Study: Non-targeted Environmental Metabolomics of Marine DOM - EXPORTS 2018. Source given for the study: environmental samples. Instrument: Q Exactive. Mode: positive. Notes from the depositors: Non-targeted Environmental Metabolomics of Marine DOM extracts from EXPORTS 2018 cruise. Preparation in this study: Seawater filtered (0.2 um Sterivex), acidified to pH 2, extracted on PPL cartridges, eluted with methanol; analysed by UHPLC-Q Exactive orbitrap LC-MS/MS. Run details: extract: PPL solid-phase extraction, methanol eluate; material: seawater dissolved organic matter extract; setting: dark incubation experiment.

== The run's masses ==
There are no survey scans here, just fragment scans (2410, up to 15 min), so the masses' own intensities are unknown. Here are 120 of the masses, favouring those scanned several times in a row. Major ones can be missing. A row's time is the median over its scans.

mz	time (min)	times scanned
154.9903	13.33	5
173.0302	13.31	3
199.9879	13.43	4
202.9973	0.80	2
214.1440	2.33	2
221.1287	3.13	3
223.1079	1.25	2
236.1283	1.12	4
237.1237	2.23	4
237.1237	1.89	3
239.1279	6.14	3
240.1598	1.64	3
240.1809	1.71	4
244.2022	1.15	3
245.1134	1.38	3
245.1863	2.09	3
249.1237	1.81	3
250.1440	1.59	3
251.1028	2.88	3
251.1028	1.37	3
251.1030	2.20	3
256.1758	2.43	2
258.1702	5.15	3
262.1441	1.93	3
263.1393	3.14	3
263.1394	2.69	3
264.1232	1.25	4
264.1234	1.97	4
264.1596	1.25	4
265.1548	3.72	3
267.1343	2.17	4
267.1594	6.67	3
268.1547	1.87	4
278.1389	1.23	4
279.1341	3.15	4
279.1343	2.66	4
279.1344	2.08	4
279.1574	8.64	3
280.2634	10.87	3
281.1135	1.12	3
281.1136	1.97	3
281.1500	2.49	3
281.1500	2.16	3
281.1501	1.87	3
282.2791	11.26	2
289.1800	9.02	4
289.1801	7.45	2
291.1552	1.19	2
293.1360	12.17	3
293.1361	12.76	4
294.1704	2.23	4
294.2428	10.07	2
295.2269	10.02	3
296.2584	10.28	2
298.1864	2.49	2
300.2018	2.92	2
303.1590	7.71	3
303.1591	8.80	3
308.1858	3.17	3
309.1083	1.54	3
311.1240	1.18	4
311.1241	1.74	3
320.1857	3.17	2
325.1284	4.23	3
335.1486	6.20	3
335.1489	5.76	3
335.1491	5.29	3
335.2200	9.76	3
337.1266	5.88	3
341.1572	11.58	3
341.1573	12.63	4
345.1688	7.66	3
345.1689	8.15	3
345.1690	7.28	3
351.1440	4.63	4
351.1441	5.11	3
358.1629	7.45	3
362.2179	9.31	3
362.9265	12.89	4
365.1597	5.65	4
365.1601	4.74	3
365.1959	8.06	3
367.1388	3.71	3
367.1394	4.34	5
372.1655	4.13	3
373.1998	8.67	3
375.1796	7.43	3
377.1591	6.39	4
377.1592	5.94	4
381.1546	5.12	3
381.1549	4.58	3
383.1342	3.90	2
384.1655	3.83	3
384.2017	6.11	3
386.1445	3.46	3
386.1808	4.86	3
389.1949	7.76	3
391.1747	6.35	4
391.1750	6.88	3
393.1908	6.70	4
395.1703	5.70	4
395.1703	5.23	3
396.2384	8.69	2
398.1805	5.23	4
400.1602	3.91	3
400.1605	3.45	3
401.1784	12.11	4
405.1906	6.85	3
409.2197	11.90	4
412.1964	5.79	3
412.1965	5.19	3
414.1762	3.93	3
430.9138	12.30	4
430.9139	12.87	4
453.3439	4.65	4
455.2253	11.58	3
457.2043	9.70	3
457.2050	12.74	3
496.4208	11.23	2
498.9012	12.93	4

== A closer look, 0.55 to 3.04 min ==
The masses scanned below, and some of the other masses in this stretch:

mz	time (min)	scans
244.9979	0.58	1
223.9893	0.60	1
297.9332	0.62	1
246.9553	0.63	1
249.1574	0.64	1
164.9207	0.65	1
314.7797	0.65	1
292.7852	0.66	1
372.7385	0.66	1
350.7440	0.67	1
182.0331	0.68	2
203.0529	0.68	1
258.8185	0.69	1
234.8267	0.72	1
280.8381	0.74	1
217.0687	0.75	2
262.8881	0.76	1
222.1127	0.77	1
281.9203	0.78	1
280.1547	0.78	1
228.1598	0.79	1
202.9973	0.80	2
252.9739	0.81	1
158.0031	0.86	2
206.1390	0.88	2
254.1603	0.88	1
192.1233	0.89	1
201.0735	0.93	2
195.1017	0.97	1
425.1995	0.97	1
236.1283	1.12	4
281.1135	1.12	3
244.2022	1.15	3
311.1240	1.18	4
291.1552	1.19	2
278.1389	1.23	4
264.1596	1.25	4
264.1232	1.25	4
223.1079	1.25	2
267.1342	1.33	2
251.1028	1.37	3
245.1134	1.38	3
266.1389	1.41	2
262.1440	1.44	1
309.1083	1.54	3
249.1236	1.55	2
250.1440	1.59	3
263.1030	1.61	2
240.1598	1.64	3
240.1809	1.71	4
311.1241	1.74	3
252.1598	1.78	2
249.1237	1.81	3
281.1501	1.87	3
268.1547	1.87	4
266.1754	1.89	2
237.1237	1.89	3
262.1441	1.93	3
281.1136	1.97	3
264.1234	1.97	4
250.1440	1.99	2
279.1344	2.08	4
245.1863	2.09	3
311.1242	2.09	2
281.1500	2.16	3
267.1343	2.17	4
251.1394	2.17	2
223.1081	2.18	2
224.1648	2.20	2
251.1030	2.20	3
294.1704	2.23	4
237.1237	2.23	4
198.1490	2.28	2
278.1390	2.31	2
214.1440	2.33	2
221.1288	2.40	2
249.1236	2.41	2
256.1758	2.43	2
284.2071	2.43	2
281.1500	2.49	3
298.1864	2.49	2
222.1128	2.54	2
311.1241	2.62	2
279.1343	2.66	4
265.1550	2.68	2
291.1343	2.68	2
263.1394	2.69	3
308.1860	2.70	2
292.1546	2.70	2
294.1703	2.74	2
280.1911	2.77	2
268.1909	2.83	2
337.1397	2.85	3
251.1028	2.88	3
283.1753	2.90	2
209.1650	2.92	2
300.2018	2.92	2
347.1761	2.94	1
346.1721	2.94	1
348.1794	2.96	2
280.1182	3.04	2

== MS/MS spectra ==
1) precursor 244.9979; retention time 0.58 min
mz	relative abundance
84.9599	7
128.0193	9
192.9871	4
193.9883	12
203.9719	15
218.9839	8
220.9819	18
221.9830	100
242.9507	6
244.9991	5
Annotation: Reads as inorganic or metal-containing ion. (p = 0.80)

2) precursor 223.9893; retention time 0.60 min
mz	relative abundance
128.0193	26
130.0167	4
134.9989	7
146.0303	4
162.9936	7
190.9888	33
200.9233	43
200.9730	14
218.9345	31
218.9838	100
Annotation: Reads as inorganic or metal-containing ion. This scan alone may not settle the call. (p = 0.78)

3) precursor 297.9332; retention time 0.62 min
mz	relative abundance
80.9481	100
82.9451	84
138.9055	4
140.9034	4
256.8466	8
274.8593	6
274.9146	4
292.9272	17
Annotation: Reads as inorganic or metal-containing ion. (p = 0.80)

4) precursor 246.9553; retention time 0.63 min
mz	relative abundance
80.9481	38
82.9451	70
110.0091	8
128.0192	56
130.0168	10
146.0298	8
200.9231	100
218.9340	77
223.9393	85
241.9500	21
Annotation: Reads as inorganic or metal-containing ion. (p = 0.80)

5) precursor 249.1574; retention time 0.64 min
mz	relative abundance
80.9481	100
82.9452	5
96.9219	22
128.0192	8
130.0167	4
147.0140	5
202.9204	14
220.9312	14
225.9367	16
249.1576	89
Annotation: Composition C12H22N2NaO2+; not identified further. Another ion of the same compound would help confirm this. Some main peaks are unassigned, so the spectrum may be mixed.

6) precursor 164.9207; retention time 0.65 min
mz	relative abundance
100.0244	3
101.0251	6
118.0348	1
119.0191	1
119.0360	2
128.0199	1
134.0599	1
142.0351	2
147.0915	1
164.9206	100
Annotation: Formula: undetermined. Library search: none.

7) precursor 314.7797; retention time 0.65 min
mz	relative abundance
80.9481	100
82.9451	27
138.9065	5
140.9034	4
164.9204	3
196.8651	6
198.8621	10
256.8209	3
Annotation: Reads as inorganic or metal-containing ion. (p = 0.80)

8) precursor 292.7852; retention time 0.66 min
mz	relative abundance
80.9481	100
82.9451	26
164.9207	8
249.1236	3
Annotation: Reads as inorganic or metal-containing ion. (p = 0.80)

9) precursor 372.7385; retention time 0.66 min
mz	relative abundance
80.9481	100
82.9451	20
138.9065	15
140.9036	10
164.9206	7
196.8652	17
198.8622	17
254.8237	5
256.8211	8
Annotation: Reads as inorganic or metal-containing ion. (p = 0.80)

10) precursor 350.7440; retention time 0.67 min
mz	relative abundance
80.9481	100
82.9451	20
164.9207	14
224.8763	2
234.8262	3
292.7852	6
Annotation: Reads as inorganic or metal-containing ion. (p = 0.80)

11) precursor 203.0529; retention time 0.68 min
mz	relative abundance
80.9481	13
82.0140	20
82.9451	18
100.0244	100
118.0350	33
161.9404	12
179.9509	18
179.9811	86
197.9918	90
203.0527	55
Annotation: Ion formula probably C6H12NaO6+. The call may need more than this one scan. Some main peaks are unassigned, so the spectrum may be mixed.

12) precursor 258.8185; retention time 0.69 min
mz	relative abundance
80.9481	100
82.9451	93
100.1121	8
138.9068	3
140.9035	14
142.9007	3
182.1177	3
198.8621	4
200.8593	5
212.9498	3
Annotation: Reads as inorganic or metal-containing ion. (p = 0.80)

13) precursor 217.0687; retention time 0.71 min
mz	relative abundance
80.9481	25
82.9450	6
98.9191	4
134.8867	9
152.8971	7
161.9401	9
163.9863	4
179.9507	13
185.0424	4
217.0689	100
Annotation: Reads as inorganic or metal-containing ion. (p = 0.80)

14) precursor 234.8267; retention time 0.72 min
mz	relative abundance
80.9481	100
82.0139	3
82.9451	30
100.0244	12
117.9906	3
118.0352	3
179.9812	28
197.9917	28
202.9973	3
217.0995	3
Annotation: Reads as inorganic or metal-containing ion. This scan alone may not settle the call. (p = 0.78)

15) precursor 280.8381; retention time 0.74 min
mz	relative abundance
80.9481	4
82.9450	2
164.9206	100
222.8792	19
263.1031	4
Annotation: Reads as inorganic or metal-containing ion. (p = 0.80)

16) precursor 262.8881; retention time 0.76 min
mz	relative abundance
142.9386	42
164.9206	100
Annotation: Reads as inorganic or metal-containing ion. (p = 0.80)

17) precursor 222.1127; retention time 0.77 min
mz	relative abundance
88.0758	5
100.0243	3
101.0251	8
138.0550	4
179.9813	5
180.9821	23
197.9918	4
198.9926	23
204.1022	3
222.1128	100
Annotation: Ion formula probably C12H16NO3+. This scan alone may not settle the call.

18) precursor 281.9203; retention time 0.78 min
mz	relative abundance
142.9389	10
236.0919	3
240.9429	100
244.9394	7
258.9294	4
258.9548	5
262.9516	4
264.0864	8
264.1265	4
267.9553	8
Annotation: Reads as inorganic or metal-containing ion. (p = 0.80)

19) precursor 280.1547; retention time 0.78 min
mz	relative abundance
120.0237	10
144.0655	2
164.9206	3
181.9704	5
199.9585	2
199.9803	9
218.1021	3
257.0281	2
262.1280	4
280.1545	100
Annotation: Ion formula probably C15H22NO4+. This scan alone may not settle the call.

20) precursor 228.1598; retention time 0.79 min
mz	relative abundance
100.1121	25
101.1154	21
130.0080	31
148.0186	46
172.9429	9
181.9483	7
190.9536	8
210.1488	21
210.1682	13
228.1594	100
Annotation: Composition C12H22NO3+; not identified further. This scan alone may not settle the call.

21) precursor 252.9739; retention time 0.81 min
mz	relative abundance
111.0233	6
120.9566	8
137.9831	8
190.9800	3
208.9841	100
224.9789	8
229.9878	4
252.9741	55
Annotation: Reads as inorganic or metal-containing ion. (p = 0.80)

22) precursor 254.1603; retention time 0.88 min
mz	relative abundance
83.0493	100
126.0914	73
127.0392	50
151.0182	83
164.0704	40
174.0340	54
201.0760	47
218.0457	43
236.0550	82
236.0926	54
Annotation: Formula: undetermined. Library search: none.

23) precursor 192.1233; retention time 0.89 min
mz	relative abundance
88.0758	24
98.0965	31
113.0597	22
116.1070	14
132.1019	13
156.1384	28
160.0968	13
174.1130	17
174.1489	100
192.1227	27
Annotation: Ion C8H18NO4+, likely [M+H]+ of C8H17NO4; structure open. (p = 0.94).
Assigned peaks: 88.0758 C4H10NO+; 98.0965 C6H12N+; 113.0597 C6H9O2+; 116.1070 C6H14NO+; 132.1019 C6H14NO2+; 160.0968 C7H14NO3+; 174.1130 C8H16NO3+; 192.1227 C8H18NO4+ (precursor)

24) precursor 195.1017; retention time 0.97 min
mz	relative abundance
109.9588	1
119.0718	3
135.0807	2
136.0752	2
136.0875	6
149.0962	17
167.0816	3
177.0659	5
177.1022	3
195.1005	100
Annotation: Ion C11H15O3+, likely [M+H]+ of C11H14O3; structure open. (p = 0.82).
Assigned peaks: 135.0807 C9H11O+; 136.0875 C9H12O+•; 149.0962 C10H13O+; 195.1005 C11H15O3+ (precursor)

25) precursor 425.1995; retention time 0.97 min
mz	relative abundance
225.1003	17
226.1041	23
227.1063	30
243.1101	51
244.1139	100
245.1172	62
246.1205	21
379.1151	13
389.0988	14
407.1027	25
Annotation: Formula: undetermined. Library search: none.

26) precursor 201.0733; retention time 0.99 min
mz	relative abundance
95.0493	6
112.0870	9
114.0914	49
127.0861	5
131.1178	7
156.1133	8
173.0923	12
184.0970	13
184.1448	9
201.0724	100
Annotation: Ion formula probably C7H14NaO5+. The call may need more than this one scan.

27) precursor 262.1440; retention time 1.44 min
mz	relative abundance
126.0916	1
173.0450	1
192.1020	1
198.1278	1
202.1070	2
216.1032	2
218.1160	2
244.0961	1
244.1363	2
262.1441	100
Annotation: Ion C15H20NO3+, likely [M+H]+ of C15H19NO3; structure open. (p = 0.77).
Assigned peaks: 126.0916 C7H12NO+; 192.1020 C11H14NO2+; 198.1278 C14H16N+; 262.1441 C15H20NO3+ (precursor)

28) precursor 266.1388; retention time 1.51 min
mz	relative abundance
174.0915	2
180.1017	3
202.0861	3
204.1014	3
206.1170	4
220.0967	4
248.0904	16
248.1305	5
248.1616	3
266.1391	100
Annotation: Composition C14H20NO4+; not identified further.

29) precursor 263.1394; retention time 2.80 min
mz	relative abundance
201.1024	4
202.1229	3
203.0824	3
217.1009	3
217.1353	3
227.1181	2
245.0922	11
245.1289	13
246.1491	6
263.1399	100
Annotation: Ion formula probably C14H19N2O3+. (p = 0.90).
Assigned peaks: 201.1024 C12H13N2O+; 202.1229 C13H16NO+; 203.0824 C11H11N2O2+; 227.1181 C14H15N2O+; 245.1289 C14H17N2O2+; 263.1399 C14H19N2O3+ (precursor)

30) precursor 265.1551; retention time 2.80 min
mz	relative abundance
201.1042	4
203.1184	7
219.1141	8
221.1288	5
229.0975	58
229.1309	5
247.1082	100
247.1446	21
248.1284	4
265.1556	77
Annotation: Composition C14H21N2O3+; not identified further. This scan alone may not settle the call.

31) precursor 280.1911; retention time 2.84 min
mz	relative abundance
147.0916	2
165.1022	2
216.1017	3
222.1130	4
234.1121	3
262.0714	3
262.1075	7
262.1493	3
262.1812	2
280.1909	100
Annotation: Ion formula probably C16H26NO3+. This scan alone may not settle the call.

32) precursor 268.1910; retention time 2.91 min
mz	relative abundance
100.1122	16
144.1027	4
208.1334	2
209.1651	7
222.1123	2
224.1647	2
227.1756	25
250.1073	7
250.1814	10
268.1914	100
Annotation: Ion formula probably C15H26NO3+.

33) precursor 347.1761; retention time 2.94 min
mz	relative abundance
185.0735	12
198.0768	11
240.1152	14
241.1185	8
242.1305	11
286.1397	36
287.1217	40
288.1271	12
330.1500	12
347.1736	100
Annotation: Mass differences fit NH3 to 330.1500. Formula: undetermined. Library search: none.

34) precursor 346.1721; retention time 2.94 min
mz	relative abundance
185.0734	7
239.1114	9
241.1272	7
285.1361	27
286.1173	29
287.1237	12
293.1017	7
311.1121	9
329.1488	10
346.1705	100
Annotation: Formula: undetermined. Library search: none.

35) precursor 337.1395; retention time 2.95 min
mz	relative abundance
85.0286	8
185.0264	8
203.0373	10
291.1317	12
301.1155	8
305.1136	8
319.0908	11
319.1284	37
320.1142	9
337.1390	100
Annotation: Ion formula probably C16H21N2O6+. (p = 0.85).
Assigned peaks: 85.0286 C4H5O2+; 305.1136 C15H17N2O5+; 319.1284 C16H19N2O5+; 320.1142 C16H18NO6+; 337.1390 C16H21N2O6+ (precursor)

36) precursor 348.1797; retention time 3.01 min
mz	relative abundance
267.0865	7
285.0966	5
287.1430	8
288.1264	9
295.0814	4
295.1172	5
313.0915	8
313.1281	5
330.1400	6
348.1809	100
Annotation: Formula: undetermined. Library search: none.

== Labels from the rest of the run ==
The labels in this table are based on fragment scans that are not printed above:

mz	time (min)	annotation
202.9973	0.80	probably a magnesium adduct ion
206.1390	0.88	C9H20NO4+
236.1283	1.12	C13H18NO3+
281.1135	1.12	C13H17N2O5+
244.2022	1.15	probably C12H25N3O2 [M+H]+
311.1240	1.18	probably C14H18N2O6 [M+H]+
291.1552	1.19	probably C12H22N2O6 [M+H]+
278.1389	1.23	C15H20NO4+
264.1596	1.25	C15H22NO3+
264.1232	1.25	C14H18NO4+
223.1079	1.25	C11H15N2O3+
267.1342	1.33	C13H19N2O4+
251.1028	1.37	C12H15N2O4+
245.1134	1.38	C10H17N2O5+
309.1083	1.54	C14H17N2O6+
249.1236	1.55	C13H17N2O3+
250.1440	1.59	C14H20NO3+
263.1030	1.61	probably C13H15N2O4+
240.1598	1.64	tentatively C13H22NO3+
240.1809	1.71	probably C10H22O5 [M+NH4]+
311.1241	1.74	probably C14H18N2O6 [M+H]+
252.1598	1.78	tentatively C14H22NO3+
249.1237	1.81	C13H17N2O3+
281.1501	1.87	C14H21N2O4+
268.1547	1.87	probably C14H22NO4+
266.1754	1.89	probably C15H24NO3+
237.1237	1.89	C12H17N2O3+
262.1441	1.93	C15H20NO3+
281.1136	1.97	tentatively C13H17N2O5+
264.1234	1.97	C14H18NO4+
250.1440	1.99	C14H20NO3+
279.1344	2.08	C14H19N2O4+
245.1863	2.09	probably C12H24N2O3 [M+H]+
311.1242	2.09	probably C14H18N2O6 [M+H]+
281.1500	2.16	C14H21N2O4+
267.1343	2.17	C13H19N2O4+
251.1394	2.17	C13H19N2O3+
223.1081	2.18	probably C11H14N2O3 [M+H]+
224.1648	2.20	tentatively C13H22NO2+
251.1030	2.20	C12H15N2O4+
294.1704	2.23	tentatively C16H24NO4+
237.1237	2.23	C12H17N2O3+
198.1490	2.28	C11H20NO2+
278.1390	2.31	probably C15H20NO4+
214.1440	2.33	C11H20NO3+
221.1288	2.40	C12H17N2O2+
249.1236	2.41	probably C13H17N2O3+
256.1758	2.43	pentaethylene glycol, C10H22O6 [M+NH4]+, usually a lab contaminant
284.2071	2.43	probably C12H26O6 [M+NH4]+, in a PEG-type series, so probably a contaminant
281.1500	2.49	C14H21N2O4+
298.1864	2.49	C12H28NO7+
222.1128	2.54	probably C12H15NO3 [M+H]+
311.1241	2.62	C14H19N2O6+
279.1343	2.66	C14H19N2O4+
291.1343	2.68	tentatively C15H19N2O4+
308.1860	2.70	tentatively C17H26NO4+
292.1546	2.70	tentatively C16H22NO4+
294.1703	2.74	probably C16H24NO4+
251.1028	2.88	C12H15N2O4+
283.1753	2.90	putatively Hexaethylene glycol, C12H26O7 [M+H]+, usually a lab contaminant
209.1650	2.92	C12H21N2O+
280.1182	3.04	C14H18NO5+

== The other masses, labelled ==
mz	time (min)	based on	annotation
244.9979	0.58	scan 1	probably an inorganic or metal-containing ion
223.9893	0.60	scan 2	probably an inorganic or metal-containing ion
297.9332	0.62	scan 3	probably an inorganic or metal-containing ion
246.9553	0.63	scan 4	probably an inorganic or metal-containing ion
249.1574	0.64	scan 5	probably C12H22N2NaO2+ (the spectrum may be mixed)
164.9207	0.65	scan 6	unknown
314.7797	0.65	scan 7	probably an inorganic or metal-containing ion
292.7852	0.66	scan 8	probably an inorganic or metal-containing ion
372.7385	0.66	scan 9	probably an inorganic or metal-containing ion
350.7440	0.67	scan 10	probably an inorganic or metal-containing ion
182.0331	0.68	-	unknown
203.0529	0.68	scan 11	tentatively C6H12NaO6+ (the spectrum may be mixed)
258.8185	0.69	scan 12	probably an inorganic or metal-containing ion
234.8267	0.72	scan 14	probably an inorganic or metal-containing ion
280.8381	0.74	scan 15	probably an inorganic or metal-containing ion
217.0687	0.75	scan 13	probably an inorganic or metal-containing ion
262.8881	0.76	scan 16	probably an inorganic or metal-containing ion
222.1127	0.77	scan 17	tentatively C12H16NO3+
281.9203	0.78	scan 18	probably an inorganic or metal-containing ion
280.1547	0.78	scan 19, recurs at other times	tentatively C15H22NO4+ (perhaps background, or a peak's tail)
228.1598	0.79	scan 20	probably C12H22NO3+
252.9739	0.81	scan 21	probably an inorganic or metal-containing ion
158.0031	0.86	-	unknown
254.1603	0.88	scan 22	unknown
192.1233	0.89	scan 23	probably C8H17NO4 [M+H]+
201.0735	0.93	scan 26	tentatively C7H14NaO5+
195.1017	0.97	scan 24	probably C11H14O3 [M+H]+
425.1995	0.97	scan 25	unknown
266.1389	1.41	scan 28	probably C14H20NO4+
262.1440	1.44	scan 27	probably C15H19NO3 [M+H]+
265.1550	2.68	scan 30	probably C14H21N2O3+
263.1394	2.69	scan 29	tentatively C14H19N2O3+
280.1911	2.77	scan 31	tentatively C16H26NO3+
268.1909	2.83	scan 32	tentatively C15H26NO3+
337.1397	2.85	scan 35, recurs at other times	tentatively C16H21N2O6+ (perhaps background, or a peak's tail)
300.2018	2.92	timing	probably [M+NH4]+ of the molecule that gives 283.1753 (putatively Hexaethylene glycol), usually a lab contaminant
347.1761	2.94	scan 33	unknown
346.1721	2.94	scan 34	unknown
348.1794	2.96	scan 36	unknown

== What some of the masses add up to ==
- At 2.90 min, 2 masses probably come from one molecule, putatively Hexaethylene glycol (C12H26O7), usually a lab contaminant: 283.1753 [M+H]+ and 300.2018 [M+NH4]+.